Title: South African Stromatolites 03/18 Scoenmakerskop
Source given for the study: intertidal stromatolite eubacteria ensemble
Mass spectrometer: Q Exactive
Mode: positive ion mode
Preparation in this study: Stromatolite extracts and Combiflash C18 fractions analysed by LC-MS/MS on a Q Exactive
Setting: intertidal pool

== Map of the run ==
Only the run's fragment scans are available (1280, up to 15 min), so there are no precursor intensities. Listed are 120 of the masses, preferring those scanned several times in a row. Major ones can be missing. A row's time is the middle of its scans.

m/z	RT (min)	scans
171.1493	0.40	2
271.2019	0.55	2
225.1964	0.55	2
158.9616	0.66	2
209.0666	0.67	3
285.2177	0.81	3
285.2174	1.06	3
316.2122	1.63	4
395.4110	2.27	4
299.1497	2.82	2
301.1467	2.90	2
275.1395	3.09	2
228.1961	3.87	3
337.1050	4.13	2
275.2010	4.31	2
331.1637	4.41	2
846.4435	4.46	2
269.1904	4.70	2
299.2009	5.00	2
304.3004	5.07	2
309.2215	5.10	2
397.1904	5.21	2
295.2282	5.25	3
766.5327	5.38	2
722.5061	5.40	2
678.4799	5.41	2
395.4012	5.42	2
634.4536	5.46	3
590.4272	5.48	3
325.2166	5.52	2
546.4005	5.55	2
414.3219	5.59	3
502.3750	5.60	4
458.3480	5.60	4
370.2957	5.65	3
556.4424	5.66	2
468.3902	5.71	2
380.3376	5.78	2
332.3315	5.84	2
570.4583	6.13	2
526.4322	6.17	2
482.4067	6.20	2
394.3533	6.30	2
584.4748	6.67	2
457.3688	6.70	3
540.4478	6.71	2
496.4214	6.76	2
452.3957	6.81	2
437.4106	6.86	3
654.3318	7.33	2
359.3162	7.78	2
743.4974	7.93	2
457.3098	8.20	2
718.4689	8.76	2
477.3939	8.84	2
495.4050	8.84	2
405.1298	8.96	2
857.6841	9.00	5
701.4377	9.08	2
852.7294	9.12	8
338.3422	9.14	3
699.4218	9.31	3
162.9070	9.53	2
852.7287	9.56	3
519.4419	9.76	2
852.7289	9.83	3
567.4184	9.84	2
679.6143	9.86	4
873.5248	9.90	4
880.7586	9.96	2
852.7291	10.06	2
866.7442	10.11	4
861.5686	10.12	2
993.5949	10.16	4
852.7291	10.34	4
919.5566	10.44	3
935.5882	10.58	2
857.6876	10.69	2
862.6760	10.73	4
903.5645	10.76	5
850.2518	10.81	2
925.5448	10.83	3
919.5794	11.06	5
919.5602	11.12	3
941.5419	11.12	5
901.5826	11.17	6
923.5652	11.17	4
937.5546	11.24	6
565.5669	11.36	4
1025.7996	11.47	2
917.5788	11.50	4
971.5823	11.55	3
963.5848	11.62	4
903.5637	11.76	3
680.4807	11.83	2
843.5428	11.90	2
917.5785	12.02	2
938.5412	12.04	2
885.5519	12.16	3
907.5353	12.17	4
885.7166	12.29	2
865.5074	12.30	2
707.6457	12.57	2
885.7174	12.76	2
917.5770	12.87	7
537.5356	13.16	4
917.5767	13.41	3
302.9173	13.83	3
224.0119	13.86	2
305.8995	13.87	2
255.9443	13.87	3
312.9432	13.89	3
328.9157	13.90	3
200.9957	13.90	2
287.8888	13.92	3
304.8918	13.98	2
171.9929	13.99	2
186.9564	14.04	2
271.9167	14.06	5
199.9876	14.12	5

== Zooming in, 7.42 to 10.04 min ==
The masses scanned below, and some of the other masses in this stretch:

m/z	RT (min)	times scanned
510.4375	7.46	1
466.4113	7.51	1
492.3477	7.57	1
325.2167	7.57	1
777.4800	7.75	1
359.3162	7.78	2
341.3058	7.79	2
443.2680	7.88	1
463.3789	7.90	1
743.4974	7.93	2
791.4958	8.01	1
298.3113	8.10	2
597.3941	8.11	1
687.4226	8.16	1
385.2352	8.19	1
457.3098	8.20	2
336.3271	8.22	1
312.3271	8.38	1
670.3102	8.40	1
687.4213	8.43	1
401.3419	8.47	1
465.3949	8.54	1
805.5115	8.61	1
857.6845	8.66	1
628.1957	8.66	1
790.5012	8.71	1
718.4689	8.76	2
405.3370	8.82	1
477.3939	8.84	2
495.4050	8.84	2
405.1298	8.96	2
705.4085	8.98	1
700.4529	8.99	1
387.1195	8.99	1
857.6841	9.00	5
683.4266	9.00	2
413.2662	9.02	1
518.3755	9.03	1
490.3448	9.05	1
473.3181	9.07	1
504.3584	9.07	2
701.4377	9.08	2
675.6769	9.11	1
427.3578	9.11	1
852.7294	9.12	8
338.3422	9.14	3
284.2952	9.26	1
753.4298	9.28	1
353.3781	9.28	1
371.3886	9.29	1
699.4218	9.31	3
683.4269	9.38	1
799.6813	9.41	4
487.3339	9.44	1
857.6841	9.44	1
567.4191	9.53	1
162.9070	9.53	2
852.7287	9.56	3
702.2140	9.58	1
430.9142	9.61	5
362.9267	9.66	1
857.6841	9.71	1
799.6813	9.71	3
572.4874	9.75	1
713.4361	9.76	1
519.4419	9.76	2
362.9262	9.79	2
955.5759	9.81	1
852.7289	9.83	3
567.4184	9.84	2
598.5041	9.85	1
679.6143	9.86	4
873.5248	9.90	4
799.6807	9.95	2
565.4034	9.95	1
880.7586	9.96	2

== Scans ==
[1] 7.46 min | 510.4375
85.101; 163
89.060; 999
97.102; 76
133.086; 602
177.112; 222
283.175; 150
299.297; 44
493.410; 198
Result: Fragments: 493.410 C27H57O7+, 283.175 C12H27O7+, 97.102 C7H13+, 85.101 C6H13+. C27H60NO7+; most likely C27H56O7 as [M+NH4]+. No structure assigned. Estimated probability 0.97. Likely class: Organooxygen compounds.
Ranked candidates for C27H56O7 [M+NH4]+:
CCCCCCCCCCCCCCCOCCOCCOCCOCCOCCOCCO (50%)
other (50%)

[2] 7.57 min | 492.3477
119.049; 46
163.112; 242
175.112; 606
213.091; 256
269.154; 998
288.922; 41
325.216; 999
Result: Assigned ions: 325.216 C22H29O2+, 269.154 C18H21O2+, 175.112 C12H15O+. Composition C32H46NO3+; not identified further. Estimated probability 0.97.

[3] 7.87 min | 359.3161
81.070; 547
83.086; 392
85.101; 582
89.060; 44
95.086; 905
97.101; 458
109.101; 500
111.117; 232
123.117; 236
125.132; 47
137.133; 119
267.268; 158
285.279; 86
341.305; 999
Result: Losses: H2O (water) to 341.305. C21H42O4, [M+H]+: MG 18:0 or an isomer (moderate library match). Belongs to monoacylglycerol.

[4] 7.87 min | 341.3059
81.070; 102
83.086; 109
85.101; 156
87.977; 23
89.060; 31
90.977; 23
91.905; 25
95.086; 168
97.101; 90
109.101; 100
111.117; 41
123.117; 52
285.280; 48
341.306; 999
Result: Appears at about the same time as scan 3, and the two masses fit one molecule, C21H42O4, as [M+H]+ there and [M+H-H2O]+ here. So this ion is probably C21H41O3+.

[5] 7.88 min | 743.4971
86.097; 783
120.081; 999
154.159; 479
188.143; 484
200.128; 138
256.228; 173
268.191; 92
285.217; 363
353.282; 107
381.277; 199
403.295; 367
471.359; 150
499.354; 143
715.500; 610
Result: C41H67N4O8+; most likely C41H66N4O8 as [M+H]+. No structure assigned. Estimated probability 0.86. Likely class: Peptidomimetics. This scan alone may not settle the call.

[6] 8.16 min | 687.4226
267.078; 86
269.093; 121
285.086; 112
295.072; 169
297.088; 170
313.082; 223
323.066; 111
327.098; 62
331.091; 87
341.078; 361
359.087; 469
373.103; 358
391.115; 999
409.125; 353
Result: Formula candidates: C38H59N2O9+ 0.39. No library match.

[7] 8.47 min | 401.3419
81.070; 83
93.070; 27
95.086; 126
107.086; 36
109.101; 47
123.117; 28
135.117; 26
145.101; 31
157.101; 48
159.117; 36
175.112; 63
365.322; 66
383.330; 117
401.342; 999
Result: Neutral losses: H2O (water) to 383.330. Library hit: 7-Oxocholesterol; C27H44O2; [M+H]+; CC(C)CCCC(C)C1CCC2C3C(=O)C=C4CC(O)CCC4(C)C3CCC12C. Could also be Calcidiol (C=C1CCC(O)CC1=CC=C1CCCC2(C)C1CCC2C(C)CCCC(C)(C)O). (Steroids and steroid derivatives)

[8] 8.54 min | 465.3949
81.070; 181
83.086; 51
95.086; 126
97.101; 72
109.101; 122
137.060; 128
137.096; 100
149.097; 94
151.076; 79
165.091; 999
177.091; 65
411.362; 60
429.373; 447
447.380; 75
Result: Peaks explained: 429.373 C29H49O2+, 165.091 C10H13O2+, 137.060 C8H9O2+, 109.101 C8H13+, 95.086 C7H11+, 81.070 C6H9+. Best ion formula, uncertain: C29H53O4+. Estimated probability 0.77.

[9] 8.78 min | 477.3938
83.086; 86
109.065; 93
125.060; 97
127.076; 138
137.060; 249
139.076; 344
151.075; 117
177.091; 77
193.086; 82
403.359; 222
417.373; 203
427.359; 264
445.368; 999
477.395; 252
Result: Mass differences fit CH4O to 445.368, C2H4O2 to 417.373. Assigned ions: 445.368 C29H49O3+, 139.076 C8H11O2+. C30H53O4+; most likely C30H52O4 as [M+H]+. No structure assigned. Estimated probability 0.78. Likely class: Prenol lipids.

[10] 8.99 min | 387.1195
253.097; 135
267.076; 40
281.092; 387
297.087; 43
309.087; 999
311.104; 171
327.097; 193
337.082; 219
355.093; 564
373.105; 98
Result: Mass differences fit CH4O to 355.093. Formula candidates: C19H19N2O7+ 0.58. The first would be C19H18N2O7 as [M+H]+. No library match.

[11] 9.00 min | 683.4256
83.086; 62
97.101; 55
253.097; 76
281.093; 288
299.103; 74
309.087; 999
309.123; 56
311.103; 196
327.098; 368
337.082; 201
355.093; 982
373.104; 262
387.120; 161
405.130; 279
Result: Fragments with one fitting formula: 97.101 C7H13+, 83.086 C6H11+. No confident formula. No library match.

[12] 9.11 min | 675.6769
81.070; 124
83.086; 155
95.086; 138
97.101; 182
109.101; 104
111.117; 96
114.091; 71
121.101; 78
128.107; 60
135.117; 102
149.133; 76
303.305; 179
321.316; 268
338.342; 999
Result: Composition C44H87N2O2+; not identified further. Estimated probability 0.99. Likely class: Fatty Acyls.

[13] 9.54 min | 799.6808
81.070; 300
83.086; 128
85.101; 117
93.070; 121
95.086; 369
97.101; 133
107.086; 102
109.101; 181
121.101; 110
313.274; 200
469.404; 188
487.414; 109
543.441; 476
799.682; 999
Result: Best ion formula, uncertain: C51H91O6+.

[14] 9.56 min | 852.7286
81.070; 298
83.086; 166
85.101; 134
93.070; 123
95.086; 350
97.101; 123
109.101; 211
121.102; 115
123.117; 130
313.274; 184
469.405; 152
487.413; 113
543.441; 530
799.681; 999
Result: Assigned product ions: 799.681 C51H91O6+, 313.274 C19H37O3+, 109.101 C8H13+, 95.086 C7H11+, 83.086 C6H11+, 81.070 C6H9+. Best ion formula, uncertain: C51H98NO8+.

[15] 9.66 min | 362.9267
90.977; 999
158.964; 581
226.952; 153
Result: Reads as salt cluster ion. Estimated probability 0.94.

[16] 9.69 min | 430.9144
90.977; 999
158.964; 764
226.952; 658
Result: Reads as salt cluster ion. Estimated probability 0.84.

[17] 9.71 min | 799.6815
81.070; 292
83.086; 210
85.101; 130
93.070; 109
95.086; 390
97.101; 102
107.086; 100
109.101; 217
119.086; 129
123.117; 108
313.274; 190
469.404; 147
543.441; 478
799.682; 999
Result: Assigned ions: 543.441 C35H59O4+, 313.274 C19H37O3+, 109.101 C8H13+, 95.086 C7H11+, 83.086 C6H11+, 81.070 C6H9+. Best ion formula, uncertain: C51H91O6+.

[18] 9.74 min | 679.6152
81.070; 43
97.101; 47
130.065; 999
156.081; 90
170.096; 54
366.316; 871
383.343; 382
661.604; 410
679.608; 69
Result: Mass differences fit H2O to 661.604. Assigned product ions: 661.604 C45H77N2O+, 366.316 C26H40N+, 130.065 C9H8N+. Best ion formula, uncertain: C45H79N2O2+. Estimated probability 0.64.

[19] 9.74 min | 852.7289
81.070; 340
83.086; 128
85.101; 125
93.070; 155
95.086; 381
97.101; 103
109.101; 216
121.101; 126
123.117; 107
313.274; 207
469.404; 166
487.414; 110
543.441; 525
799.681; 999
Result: Assigned ions: 799.681 C51H91O6+, 95.086 C7H11+, 81.070 C6H9+. Best ion formula, uncertain: C51H98NO8+.

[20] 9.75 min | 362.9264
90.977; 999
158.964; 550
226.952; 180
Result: Reads as salt cluster ion. Estimated probability 0.80.

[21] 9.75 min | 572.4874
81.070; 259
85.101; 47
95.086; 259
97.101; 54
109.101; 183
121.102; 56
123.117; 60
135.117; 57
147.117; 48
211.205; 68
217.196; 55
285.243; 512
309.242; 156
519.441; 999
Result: Formula candidates: C33H66NO6+ 0.52. The first would be C33H62O6 as [M+NH4]+. Under C33H66NO6+: assigned product ions: 519.441 C33H59O4+, 285.243 C17H33O3+. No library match.

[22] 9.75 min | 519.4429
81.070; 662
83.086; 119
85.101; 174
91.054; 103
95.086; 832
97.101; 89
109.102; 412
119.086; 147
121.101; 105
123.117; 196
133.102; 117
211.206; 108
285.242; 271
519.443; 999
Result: Assigned product ions: 285.242 C17H33O3+, 109.102 C8H13+, 95.086 C7H11+, 81.070 C6H9+. C33H59O4+; most likely C33H60O5 as [M+H-H2O]+. No structure assigned. Estimated probability 0.78. Likely class: Glycerolipids.

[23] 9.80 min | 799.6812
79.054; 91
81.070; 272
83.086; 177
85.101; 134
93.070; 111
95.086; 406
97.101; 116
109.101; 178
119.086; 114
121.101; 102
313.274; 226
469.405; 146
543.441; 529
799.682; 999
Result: Assigned product ions: 543.441 C35H59O4+, 95.086 C7H11+. Best ion formula, uncertain: C51H91O6+.

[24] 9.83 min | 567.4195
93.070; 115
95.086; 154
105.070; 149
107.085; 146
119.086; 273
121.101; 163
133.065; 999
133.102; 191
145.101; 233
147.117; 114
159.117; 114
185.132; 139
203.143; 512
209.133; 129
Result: Fragment formulas: 203.143 C14H19O+, 145.101 C11H13+, 133.102 C10H13+, 133.065 C9H9O+, 121.101 C9H13+, 119.086 C9H11+. C40H55O2+; most likely C40H54O2 as [M+H]+. No structure assigned. Estimated probability 0.93. Likely class: Prenol lipids.
Ranked candidates for C40H54O2 [M+H]+:
3'-Hydroxyechinenone, CC(C=CC=C(C)C=CC1=C(C)CC(O)CC1(C)C)=CC=CC=C(C)C=CC=C(C)C=CC1=C(C)C(=O)CCC1(C)C (17%)
4'-hydroxyechinenone, CC(C=CC=C(C)C=CC1=C(C)C(=O)CCC1(C)C)=CC=CC=C(C)C=CC=C(C)C=CC1=C(C)C(O)CCC1(C)C (10%)
CC(C=CC=C(C)C=CC1=C(C)C(=O)CCC1(C)C)=CC=CC=C(C)C=CC=C(C)C=CC1=C(C)CCC(O)C1(C)C (4%)
other (69%)

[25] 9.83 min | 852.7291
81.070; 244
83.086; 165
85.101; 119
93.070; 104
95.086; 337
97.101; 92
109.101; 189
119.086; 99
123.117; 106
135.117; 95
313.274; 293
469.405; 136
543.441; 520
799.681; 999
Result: Peaks explained: 799.681 C51H91O6+, 313.274 C19H37O3+, 109.101 C8H13+, 95.086 C7H11+, 83.086 C6H11+, 81.070 C6H9+. Best ion formula, uncertain: C51H98NO8+.

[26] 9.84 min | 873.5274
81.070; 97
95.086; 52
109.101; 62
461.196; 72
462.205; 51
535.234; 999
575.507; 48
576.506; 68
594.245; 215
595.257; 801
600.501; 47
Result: Fragments with one fitting formula: 109.101 C8H13+, 95.086 C7H11+, 81.070 C6H9+. No confident formula. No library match.

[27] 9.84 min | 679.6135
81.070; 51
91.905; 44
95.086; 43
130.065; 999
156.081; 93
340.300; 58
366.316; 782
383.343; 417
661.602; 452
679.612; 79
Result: Mass differences fit H2O to 661.602. Best ion formula, uncertain: C45H79N2O2+. Estimated probability 0.64.

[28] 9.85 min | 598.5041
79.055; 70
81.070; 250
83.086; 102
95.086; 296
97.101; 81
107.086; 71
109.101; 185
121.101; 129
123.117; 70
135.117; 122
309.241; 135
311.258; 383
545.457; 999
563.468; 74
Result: Best ion formula, uncertain: C35H68NO6+.

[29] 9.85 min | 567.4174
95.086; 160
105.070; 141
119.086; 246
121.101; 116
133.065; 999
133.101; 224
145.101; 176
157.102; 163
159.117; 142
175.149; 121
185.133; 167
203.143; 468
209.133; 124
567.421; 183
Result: C40H55O2+; most likely C40H54O2 as [M+H]+. No structure assigned. Estimated probability 0.91. Likely class: Prenol lipids.
Ranked candidates for C40H54O2 [M+H]+:
3'-Hydroxyechinenone, CC(C=CC=C(C)C=CC1=C(C)CC(O)CC1(C)C)=CC=CC=C(C)C=CC=C(C)C=CC1=C(C)C(=O)CCC1(C)C (17%)
4'-hydroxyechinenone, CC(C=CC=C(C)C=CC1=C(C)C(=O)CCC1(C)C)=CC=CC=C(C)C=CC=C(C)C=CC1=C(C)C(O)CCC1(C)C (10%)
CC(C=CC=C(C)C=CC1=C(C)C(=O)CCC1(C)C)=CC=CC=C(C)C=CC=C(C)C=CC1=C(C)CCC(O)C1(C)C (4%)
other (69%)

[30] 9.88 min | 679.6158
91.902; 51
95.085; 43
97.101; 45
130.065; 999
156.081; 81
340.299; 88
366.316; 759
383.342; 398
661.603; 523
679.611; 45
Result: Peaks explained: 661.603 C45H77N2O+, 366.316 C26H40N+, 130.065 C9H8N+. Best ion formula, uncertain: C45H79N2O2+. Estimated probability 0.64.

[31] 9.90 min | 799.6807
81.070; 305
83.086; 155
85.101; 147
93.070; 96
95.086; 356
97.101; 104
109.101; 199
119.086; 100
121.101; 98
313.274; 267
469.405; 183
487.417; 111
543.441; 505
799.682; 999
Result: Best ion formula, uncertain: C51H91O6+.

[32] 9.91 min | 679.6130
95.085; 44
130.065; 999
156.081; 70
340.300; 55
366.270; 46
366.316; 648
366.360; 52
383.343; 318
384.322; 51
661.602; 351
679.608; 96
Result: Mass differences fit H2O to 661.602. Peaks explained: 661.602 C45H77N2O+, 383.343 C26H43N2+, 366.316 C26H40N+, 340.300 C24H38N+, 156.081 C11H10N+, 130.065 C9H8N+. Best ion formula, uncertain: C45H79N2O2+. Estimated probability 0.64.

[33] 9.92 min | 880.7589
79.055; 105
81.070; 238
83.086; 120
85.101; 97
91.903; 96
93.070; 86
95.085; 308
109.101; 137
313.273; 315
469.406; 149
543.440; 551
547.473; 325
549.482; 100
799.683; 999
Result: Fragments with one fitting formula: 109.101 C8H13+, 95.085 C7H11+, 83.086 C6H11+, 81.070 C6H9+, 79.055 C6H7+. No confident formula. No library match.

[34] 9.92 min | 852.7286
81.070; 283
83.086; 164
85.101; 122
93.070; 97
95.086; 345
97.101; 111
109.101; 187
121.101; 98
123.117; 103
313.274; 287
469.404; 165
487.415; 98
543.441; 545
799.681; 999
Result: Best ion formula, uncertain: C51H98NO8+.

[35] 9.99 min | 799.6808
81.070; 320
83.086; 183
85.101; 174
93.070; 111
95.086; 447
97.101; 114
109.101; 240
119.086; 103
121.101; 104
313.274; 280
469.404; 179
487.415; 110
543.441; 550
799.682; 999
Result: Fragment formulas: 543.441 C35H59O4+, 313.274 C19H37O3+, 109.101 C8H13+, 95.086 C7H11+, 83.086 C6H11+, 81.070 C6H9+. Best ion formula, uncertain: C51H91O6+.

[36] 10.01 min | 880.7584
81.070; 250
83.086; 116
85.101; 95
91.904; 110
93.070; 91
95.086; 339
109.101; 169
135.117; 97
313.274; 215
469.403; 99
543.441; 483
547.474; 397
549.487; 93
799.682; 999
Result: Fragments with one fitting formula: 135.117 C10H15+, 109.101 C8H13+, 95.086 C7H11+, 83.086 C6H11+, 81.070 C6H9+. No confident formula. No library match.

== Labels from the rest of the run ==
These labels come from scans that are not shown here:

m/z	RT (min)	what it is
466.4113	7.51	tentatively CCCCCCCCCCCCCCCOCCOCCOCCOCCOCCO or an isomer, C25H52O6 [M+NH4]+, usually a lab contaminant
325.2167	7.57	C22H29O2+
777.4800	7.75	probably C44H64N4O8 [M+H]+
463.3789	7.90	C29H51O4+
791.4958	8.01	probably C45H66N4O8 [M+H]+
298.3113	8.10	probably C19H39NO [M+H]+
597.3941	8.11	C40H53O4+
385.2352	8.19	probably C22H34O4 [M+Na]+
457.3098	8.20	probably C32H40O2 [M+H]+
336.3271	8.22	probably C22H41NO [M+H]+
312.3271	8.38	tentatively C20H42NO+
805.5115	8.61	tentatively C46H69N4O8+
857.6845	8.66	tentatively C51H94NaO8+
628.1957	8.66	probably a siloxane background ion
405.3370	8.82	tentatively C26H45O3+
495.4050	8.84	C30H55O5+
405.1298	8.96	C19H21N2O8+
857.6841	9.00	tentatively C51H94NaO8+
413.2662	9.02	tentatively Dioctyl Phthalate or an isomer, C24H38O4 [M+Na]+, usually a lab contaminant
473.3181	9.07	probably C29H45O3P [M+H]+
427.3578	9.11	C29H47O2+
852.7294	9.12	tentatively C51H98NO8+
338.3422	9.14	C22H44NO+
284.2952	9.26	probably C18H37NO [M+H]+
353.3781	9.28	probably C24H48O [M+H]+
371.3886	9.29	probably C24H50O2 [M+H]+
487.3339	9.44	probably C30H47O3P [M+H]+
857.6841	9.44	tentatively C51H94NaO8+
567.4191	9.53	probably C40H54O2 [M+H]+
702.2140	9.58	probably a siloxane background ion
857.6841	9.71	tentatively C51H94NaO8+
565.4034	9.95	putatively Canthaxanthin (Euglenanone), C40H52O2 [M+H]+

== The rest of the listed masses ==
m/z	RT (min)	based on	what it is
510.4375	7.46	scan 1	probably C27H56O7 [M+NH4]+
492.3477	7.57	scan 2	C32H46NO3+
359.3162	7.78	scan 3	tentatively MG 18:0 or an isomer, C21H42O4 [M+H]+
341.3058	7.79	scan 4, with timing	probably [M+H-H2O]+ of the molecule that gives 359.3162 (tentatively MG 18:0 or an isomer)
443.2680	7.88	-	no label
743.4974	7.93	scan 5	probably C41H66N4O8 [M+H]+
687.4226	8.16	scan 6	no label
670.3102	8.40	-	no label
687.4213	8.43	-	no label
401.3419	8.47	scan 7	putatively 7-Oxocholesterol or an isomer, C27H44O2 [M+H]+
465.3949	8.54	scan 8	tentatively C29H53O4+
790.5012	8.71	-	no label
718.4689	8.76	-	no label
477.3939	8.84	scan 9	probably C30H52O4 [M+H]+
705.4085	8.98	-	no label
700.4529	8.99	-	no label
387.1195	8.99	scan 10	no label
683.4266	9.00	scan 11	no label
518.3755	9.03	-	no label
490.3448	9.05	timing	probably [M+NH4]+ of the molecule that gives 473.3181 (C29H45O3P)
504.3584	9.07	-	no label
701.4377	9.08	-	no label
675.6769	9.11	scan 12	C44H87N2O2+
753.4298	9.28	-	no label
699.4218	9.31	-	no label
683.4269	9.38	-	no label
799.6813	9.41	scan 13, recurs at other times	tentatively C51H91O6+ (perhaps background, or a peak's tail)
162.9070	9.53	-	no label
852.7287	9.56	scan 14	tentatively C51H98NO8+
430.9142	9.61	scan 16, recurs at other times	probably a salt cluster ion (perhaps background, or a peak's tail)
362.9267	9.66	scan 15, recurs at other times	probably a salt cluster ion (perhaps background, or a peak's tail)
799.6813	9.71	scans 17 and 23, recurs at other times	tentatively C51H91O6+ (perhaps background, or a peak's tail)
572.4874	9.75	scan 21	no label
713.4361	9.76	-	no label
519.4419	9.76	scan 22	probably C33H60O5 [M+H-H2O]+
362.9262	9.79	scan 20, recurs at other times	probably a salt cluster ion (perhaps background, or a peak's tail)
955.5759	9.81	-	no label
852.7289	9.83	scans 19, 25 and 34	tentatively C51H98NO8+
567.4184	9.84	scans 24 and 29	probably C40H54O2 [M+H]+
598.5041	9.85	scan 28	tentatively C35H68NO6+
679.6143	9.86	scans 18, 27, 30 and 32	tentatively C45H79N2O2+
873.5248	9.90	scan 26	no label
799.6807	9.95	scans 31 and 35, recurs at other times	tentatively C51H91O6+ (perhaps background, or a peak's tail)
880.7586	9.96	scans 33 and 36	no label

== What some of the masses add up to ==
- At 7.78 min, 2 masses probably come from one molecule, tentatively MG 18:0 or an isomer (C21H42O4): 359.3162 [M+H]+ and 341.3058 [M+H-H2O]+.
- At 9.07 min, 2 masses probably come from one molecule, C29H45O3P: 473.3181 [M+H]+ and 490.3448 [M+NH4]+.